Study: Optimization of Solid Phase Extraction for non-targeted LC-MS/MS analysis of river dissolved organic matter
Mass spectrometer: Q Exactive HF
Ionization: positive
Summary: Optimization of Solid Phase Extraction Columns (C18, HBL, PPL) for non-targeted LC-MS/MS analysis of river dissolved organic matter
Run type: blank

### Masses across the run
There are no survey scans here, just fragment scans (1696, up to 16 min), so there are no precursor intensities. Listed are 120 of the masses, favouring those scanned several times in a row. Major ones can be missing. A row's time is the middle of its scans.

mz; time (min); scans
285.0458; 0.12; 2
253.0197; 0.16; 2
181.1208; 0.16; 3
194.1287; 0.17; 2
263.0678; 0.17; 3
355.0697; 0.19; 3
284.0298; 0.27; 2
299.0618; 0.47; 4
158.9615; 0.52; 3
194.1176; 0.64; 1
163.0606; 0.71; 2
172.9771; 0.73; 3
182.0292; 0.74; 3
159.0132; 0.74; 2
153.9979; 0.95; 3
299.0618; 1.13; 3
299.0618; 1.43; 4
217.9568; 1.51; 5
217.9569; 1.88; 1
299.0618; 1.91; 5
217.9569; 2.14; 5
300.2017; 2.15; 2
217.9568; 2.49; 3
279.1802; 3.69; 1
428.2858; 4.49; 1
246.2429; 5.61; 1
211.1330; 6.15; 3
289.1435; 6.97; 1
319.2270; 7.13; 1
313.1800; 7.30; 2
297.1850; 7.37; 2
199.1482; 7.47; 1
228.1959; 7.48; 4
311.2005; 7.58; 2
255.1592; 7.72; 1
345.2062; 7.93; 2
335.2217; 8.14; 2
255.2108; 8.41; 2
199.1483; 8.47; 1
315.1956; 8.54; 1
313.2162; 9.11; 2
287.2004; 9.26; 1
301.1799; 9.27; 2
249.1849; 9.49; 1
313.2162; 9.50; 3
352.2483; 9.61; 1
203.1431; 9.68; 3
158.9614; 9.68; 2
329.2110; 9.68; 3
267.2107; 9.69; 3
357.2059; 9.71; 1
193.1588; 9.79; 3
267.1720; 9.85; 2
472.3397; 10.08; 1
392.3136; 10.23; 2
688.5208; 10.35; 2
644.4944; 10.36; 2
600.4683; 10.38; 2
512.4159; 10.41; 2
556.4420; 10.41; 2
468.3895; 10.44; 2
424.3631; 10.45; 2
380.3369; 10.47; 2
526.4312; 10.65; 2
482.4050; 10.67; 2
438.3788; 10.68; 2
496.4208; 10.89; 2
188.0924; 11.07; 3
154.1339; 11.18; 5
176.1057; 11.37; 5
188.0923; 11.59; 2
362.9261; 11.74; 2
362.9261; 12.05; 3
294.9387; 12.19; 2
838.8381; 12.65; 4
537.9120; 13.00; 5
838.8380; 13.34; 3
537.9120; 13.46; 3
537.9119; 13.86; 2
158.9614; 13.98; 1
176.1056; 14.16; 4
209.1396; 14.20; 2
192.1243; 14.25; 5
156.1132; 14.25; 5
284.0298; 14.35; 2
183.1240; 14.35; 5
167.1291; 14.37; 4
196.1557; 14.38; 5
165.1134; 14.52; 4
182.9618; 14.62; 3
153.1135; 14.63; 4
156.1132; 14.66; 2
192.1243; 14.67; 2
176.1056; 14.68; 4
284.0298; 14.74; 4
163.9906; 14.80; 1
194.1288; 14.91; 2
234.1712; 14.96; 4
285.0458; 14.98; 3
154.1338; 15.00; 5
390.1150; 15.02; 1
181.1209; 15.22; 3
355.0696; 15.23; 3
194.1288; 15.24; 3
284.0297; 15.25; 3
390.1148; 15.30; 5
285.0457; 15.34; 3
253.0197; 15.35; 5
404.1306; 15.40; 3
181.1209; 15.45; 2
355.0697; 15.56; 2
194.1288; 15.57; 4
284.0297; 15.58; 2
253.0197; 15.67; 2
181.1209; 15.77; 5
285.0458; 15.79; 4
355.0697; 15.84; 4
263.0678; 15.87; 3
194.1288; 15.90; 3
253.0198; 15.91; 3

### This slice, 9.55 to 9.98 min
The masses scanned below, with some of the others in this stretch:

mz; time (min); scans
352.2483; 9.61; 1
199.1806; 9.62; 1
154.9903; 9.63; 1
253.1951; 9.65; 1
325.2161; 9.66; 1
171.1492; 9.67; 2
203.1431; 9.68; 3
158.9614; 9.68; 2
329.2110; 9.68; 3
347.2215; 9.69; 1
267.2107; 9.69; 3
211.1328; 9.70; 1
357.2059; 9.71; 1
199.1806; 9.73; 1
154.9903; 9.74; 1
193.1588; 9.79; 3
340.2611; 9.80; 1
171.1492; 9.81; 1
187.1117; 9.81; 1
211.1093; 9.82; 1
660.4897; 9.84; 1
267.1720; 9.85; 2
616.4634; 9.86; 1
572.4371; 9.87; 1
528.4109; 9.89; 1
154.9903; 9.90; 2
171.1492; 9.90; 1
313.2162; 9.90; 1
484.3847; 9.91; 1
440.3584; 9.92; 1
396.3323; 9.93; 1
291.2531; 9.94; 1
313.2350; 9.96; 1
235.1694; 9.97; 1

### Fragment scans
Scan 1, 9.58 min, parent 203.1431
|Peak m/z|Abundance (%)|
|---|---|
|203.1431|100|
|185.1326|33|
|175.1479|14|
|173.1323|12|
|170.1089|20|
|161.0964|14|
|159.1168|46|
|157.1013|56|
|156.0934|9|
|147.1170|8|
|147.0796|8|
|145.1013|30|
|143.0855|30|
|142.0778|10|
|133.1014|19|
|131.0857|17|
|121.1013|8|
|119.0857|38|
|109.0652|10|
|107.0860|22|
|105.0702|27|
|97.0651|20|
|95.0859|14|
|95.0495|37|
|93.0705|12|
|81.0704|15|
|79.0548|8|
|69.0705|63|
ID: Composition C14H19O+; not identified further. Estimated probability 1.00.

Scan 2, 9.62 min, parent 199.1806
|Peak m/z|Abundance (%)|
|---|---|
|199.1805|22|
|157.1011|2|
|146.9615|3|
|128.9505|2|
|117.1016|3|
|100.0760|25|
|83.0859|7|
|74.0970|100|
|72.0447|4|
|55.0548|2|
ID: Likely formula C11H22N2O ([M+H]+, ion C11H23N2O+). Estimated probability 0.96.
Ranked candidates for C11H22N2O [M+H]+:
3-cyclohexyl-1,1-diethylurea, CCN(CC)C(=O)NC1CCCCC1 (20%)
other (80%)

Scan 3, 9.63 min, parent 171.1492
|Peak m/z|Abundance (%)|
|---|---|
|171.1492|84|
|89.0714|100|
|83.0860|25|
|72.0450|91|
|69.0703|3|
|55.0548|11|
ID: Likely formula C9H18N2O ([M+H]+, ion C9H19N2O+). Estimated probability 0.91.
Ranked candidates for C9H18N2O [M+H]+:
3-Cyclohexyl-1,1-dimethylurea, CN(C)C(=O)NC1CCCCC1 (24%)
other (76%)

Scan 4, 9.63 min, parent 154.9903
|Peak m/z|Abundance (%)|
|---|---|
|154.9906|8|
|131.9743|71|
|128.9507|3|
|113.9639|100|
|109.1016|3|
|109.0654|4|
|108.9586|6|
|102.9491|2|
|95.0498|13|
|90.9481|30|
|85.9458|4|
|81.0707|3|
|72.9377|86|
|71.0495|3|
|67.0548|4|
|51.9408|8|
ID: Reads as inorganic or metal-containing ion. Estimated probability 0.80.

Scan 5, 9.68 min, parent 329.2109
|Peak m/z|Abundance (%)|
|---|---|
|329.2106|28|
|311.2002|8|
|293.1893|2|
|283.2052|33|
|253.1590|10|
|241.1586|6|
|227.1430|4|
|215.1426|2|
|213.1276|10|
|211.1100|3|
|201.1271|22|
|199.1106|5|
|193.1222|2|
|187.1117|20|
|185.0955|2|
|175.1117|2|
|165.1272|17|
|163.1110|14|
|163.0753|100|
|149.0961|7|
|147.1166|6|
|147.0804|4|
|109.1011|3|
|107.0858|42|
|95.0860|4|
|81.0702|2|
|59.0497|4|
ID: Composition C21H29O3+; not identified further. Estimated probability 1.00.

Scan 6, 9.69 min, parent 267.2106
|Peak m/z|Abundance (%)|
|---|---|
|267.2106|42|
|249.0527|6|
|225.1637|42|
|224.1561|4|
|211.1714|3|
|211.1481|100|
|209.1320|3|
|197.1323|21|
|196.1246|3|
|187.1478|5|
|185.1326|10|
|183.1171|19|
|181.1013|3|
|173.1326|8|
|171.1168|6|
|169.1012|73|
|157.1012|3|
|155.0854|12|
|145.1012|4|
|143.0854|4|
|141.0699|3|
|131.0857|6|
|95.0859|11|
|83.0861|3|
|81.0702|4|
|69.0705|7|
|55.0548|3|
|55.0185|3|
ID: Composition C20H27+; not identified further. Estimated probability 1.00.

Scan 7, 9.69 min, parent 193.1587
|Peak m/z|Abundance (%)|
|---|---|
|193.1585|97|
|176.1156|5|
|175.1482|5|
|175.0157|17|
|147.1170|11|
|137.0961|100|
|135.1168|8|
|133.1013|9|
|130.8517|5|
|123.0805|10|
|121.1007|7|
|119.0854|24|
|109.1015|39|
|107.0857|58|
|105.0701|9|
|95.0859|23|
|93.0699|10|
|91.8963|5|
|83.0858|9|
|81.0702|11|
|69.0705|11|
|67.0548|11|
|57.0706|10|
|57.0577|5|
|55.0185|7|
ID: Likely formula C13H20O ([M+H]+, ion C13H21O+). Estimated probability 0.77.
Ranked candidates for C13H20O [M+H]+:
beta-ionone, CC(=O)C=CC1=C(C)CCCC1(C)C (29%)
2-methyl-3-(2,6,6-trimethylcyclohex-2-en-1-yl)prop-2-enal, CC(C=O)=CC1C(C)=CCCC1(C)C (4%)
3a,6-dimethyl-6a-propan-2-yl-3,4-dihydro-1H-pentalen-2-one, CC1=CCC2(C)CC(=O)CC12C(C)C (4%)
CC(C)=C1CCC2(C)CC(=O)CC12C (3%)
other (60%)

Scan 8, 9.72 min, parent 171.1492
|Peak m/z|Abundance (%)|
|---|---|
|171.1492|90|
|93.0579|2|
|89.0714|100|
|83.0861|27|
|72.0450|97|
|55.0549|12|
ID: Likely formula C9H18N2O ([M+H]+, ion C9H19N2O+). Estimated probability 0.90.
Ranked candidates for C9H18N2O [M+H]+:
3-Cyclohexyl-1,1-dimethylurea, CN(C)C(=O)NC1CCCCC1 (24%)
other (76%)

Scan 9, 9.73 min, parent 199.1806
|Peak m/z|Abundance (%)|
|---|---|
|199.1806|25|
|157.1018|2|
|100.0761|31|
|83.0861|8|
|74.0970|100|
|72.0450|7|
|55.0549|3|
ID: Likely formula C11H22N2O ([M+H]+, ion C11H23N2O+). Estimated probability 0.96.
Ranked candidates for C11H22N2O [M+H]+:
3-cyclohexyl-1,1-diethylurea, CCN(CC)C(=O)NC1CCCCC1 (20%)
other (80%)

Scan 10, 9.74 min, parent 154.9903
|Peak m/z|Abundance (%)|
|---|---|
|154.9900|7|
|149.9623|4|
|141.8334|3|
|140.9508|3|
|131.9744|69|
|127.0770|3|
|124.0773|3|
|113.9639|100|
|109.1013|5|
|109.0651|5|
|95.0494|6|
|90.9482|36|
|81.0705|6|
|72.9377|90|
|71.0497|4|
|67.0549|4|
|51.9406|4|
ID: Reads as inorganic or metal-containing ion. Estimated probability 0.80.

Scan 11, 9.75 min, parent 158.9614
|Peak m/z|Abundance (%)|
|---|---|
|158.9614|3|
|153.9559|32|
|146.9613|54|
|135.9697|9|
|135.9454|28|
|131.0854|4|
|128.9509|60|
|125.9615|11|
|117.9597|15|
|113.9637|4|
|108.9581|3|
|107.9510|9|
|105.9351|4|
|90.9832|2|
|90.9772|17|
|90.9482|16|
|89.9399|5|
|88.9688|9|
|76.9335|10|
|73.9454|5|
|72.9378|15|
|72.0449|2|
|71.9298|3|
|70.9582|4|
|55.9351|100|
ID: Reads as salt cluster ion. Estimated probability 0.80.

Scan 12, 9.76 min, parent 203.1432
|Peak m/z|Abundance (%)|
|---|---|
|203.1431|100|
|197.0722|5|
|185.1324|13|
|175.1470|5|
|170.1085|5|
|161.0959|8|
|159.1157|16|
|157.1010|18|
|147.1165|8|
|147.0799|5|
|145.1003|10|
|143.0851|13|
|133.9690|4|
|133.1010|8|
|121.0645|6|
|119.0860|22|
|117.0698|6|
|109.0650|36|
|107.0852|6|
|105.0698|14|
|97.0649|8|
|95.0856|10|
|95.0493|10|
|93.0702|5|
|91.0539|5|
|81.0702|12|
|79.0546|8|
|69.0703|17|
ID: Composition C14H19O+; not identified further. Estimated probability 1.00.

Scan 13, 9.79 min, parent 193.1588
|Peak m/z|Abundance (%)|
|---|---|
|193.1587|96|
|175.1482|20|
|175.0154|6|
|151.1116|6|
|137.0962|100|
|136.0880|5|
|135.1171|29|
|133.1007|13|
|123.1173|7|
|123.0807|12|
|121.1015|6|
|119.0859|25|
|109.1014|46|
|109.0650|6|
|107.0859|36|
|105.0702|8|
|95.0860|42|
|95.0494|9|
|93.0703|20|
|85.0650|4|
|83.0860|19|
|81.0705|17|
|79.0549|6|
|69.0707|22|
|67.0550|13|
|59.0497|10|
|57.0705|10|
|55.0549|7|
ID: Likely formula C13H20O ([M+H]+, ion C13H21O+). Estimated probability 0.80.
Ranked candidates for C13H20O [M+H]+:
beta-ionone, CC(=O)C=CC1=C(C)CCCC1(C)C (29%)
2-methyl-3-(2,6,6-trimethylcyclohex-2-en-1-yl)prop-2-enal, CC(C=O)=CC1C(C)=CCCC1(C)C (4%)
3a,6-dimethyl-6a-propan-2-yl-3,4-dihydro-1H-pentalen-2-one, CC1=CCC2(C)CC(=O)CC12C(C)C (4%)
CC(C)=C1CCC2(C)CC(=O)CC12C (3%)
other (60%)

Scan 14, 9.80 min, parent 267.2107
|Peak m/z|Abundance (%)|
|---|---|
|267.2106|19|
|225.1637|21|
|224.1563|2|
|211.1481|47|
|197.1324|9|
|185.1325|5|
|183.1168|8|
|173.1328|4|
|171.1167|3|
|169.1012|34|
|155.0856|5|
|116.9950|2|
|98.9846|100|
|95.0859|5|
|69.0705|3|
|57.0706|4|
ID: Losses from the precursor: C3H6 to 225.1637, C4H8 to 211.1481. Composition C20H27+; not identified further. Estimated probability 0.94.

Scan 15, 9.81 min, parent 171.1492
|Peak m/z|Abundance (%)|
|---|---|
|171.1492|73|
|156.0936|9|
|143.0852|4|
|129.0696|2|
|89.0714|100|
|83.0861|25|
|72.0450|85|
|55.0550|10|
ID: Likely formula C9H18N2O ([M+H]+, ion C9H19N2O+). Estimated probability 0.90.
Ranked candidates for C9H18N2O [M+H]+:
3-Cyclohexyl-1,1-dimethylurea, CN(C)C(=O)NC1CCCCC1 (24%)
other (76%)

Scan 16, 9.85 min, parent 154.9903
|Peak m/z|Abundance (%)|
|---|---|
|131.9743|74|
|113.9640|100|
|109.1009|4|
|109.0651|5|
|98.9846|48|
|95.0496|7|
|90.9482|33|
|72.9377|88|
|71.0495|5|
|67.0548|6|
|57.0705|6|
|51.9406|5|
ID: Reads as inorganic or metal-containing ion. Estimated probability 0.80.

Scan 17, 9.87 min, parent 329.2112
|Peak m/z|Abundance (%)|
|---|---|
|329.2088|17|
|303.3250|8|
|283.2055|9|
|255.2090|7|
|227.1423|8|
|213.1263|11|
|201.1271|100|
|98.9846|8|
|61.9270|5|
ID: Composition C21H29O3+; not identified further. This scan alone may not settle the call. Estimated probability 0.95.
Ranked candidates for C21H28O3 [M+H]+:
Cc1c(C(C)C)ccc2c1C(=O)CC1C(C)(C(=O)O)CCCC21C (16%)
COC1=CC2=CCC3C(C(O)CC4(C)C(=O)C5CC5C34)C2(C)CC1 (5%)
other (79%)

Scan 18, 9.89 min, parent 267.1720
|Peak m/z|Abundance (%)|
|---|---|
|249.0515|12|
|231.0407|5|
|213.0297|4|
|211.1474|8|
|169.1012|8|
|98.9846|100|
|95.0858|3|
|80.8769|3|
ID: Candidate ion formulas, none certain: C12H28O4P+, score 0.47. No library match.

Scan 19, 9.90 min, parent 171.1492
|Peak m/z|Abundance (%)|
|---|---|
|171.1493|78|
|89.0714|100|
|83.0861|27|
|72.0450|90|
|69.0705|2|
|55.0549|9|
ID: Likely formula C9H18N2O ([M+H]+, ion C9H19N2O+). Estimated probability 0.91.
Ranked candidates for C9H18N2O [M+H]+:
3-Cyclohexyl-1,1-dimethylurea, CN(C)C(=O)NC1CCCCC1 (24%)
other (76%)

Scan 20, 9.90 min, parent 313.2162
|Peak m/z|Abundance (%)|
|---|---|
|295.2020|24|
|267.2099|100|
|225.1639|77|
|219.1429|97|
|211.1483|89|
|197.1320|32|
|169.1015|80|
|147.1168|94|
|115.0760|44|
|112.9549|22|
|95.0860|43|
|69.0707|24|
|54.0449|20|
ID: Composition C21H29O2+; not identified further. Estimated probability 1.00.

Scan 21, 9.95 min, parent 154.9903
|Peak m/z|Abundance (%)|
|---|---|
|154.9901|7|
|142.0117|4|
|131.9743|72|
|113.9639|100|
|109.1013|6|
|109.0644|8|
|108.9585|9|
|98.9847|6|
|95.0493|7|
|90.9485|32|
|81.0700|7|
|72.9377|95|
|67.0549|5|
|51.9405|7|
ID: Reads as inorganic or metal-containing ion. Estimated probability 0.80.

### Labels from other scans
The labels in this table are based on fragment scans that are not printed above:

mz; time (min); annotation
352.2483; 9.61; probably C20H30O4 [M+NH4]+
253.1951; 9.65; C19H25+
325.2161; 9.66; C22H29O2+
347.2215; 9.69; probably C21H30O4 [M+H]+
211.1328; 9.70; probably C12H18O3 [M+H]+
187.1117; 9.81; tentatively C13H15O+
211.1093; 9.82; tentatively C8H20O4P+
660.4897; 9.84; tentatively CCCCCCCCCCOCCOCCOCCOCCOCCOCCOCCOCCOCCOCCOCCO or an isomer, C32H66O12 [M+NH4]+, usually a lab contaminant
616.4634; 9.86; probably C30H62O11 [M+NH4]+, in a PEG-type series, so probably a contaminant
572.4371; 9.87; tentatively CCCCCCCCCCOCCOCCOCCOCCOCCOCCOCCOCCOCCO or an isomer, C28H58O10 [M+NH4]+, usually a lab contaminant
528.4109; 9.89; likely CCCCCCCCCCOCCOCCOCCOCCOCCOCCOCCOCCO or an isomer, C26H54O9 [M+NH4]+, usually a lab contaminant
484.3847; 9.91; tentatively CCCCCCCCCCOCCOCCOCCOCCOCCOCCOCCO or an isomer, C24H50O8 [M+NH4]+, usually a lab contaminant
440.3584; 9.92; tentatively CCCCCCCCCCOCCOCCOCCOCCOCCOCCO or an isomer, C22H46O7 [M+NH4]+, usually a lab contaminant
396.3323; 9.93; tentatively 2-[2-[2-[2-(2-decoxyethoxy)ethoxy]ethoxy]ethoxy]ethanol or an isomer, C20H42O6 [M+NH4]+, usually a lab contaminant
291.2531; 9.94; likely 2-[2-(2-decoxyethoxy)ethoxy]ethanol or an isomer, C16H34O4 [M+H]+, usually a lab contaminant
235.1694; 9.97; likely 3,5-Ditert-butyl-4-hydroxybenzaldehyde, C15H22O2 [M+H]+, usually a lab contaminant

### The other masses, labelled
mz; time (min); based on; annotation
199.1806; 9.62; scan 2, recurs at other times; probably C11H22N2O [M+H]+ (perhaps background, or a peak's tail)
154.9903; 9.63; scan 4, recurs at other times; probably an inorganic or metal-containing ion (perhaps background, or a peak's tail)
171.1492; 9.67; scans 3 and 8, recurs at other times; probably C9H18N2O [M+H]+ (perhaps background, or a peak's tail)
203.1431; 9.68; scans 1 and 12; C14H19O+
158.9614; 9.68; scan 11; probably a salt cluster ion
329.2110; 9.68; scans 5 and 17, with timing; probably [M+H-H2O]+ of the molecule that gives 347.2215 (C21H30O4)
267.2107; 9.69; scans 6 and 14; C20H27+
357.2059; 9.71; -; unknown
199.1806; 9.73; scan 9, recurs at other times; probably C11H22N2O [M+H]+ (perhaps background, or a peak's tail)
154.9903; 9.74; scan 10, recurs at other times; probably an inorganic or metal-containing ion (perhaps background, or a peak's tail)
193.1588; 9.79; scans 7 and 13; probably C13H20O [M+H]+
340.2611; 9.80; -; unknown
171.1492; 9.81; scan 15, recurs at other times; probably C9H18N2O [M+H]+ (perhaps background, or a peak's tail)
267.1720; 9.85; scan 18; unknown
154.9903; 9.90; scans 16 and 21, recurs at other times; probably an inorganic or metal-containing ion (perhaps background, or a peak's tail)
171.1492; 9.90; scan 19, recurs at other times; probably C9H18N2O [M+H]+ (perhaps background, or a peak's tail)
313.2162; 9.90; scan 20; C21H29O2+
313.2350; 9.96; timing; probably [M+Na]+ of the molecule that gives 291.2531 (likely 2-[2-(2-decoxyethoxy)ethoxy]ethanol or an isomer), usually a lab contaminant

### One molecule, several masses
- At 9.69 min, 2 masses probably come from one molecule, C21H30O4: 347.2215 [M+H]+ and 329.2110 [M+H-H2O]+.
- At 9.94 min, 2 masses probably come from one molecule, likely 2-[2-(2-decoxyethoxy)ethoxy]ethanol or an isomer (C16H34O4), usually a lab contaminant: 291.2531 [M+H]+ and 313.2350 [M+Na]+.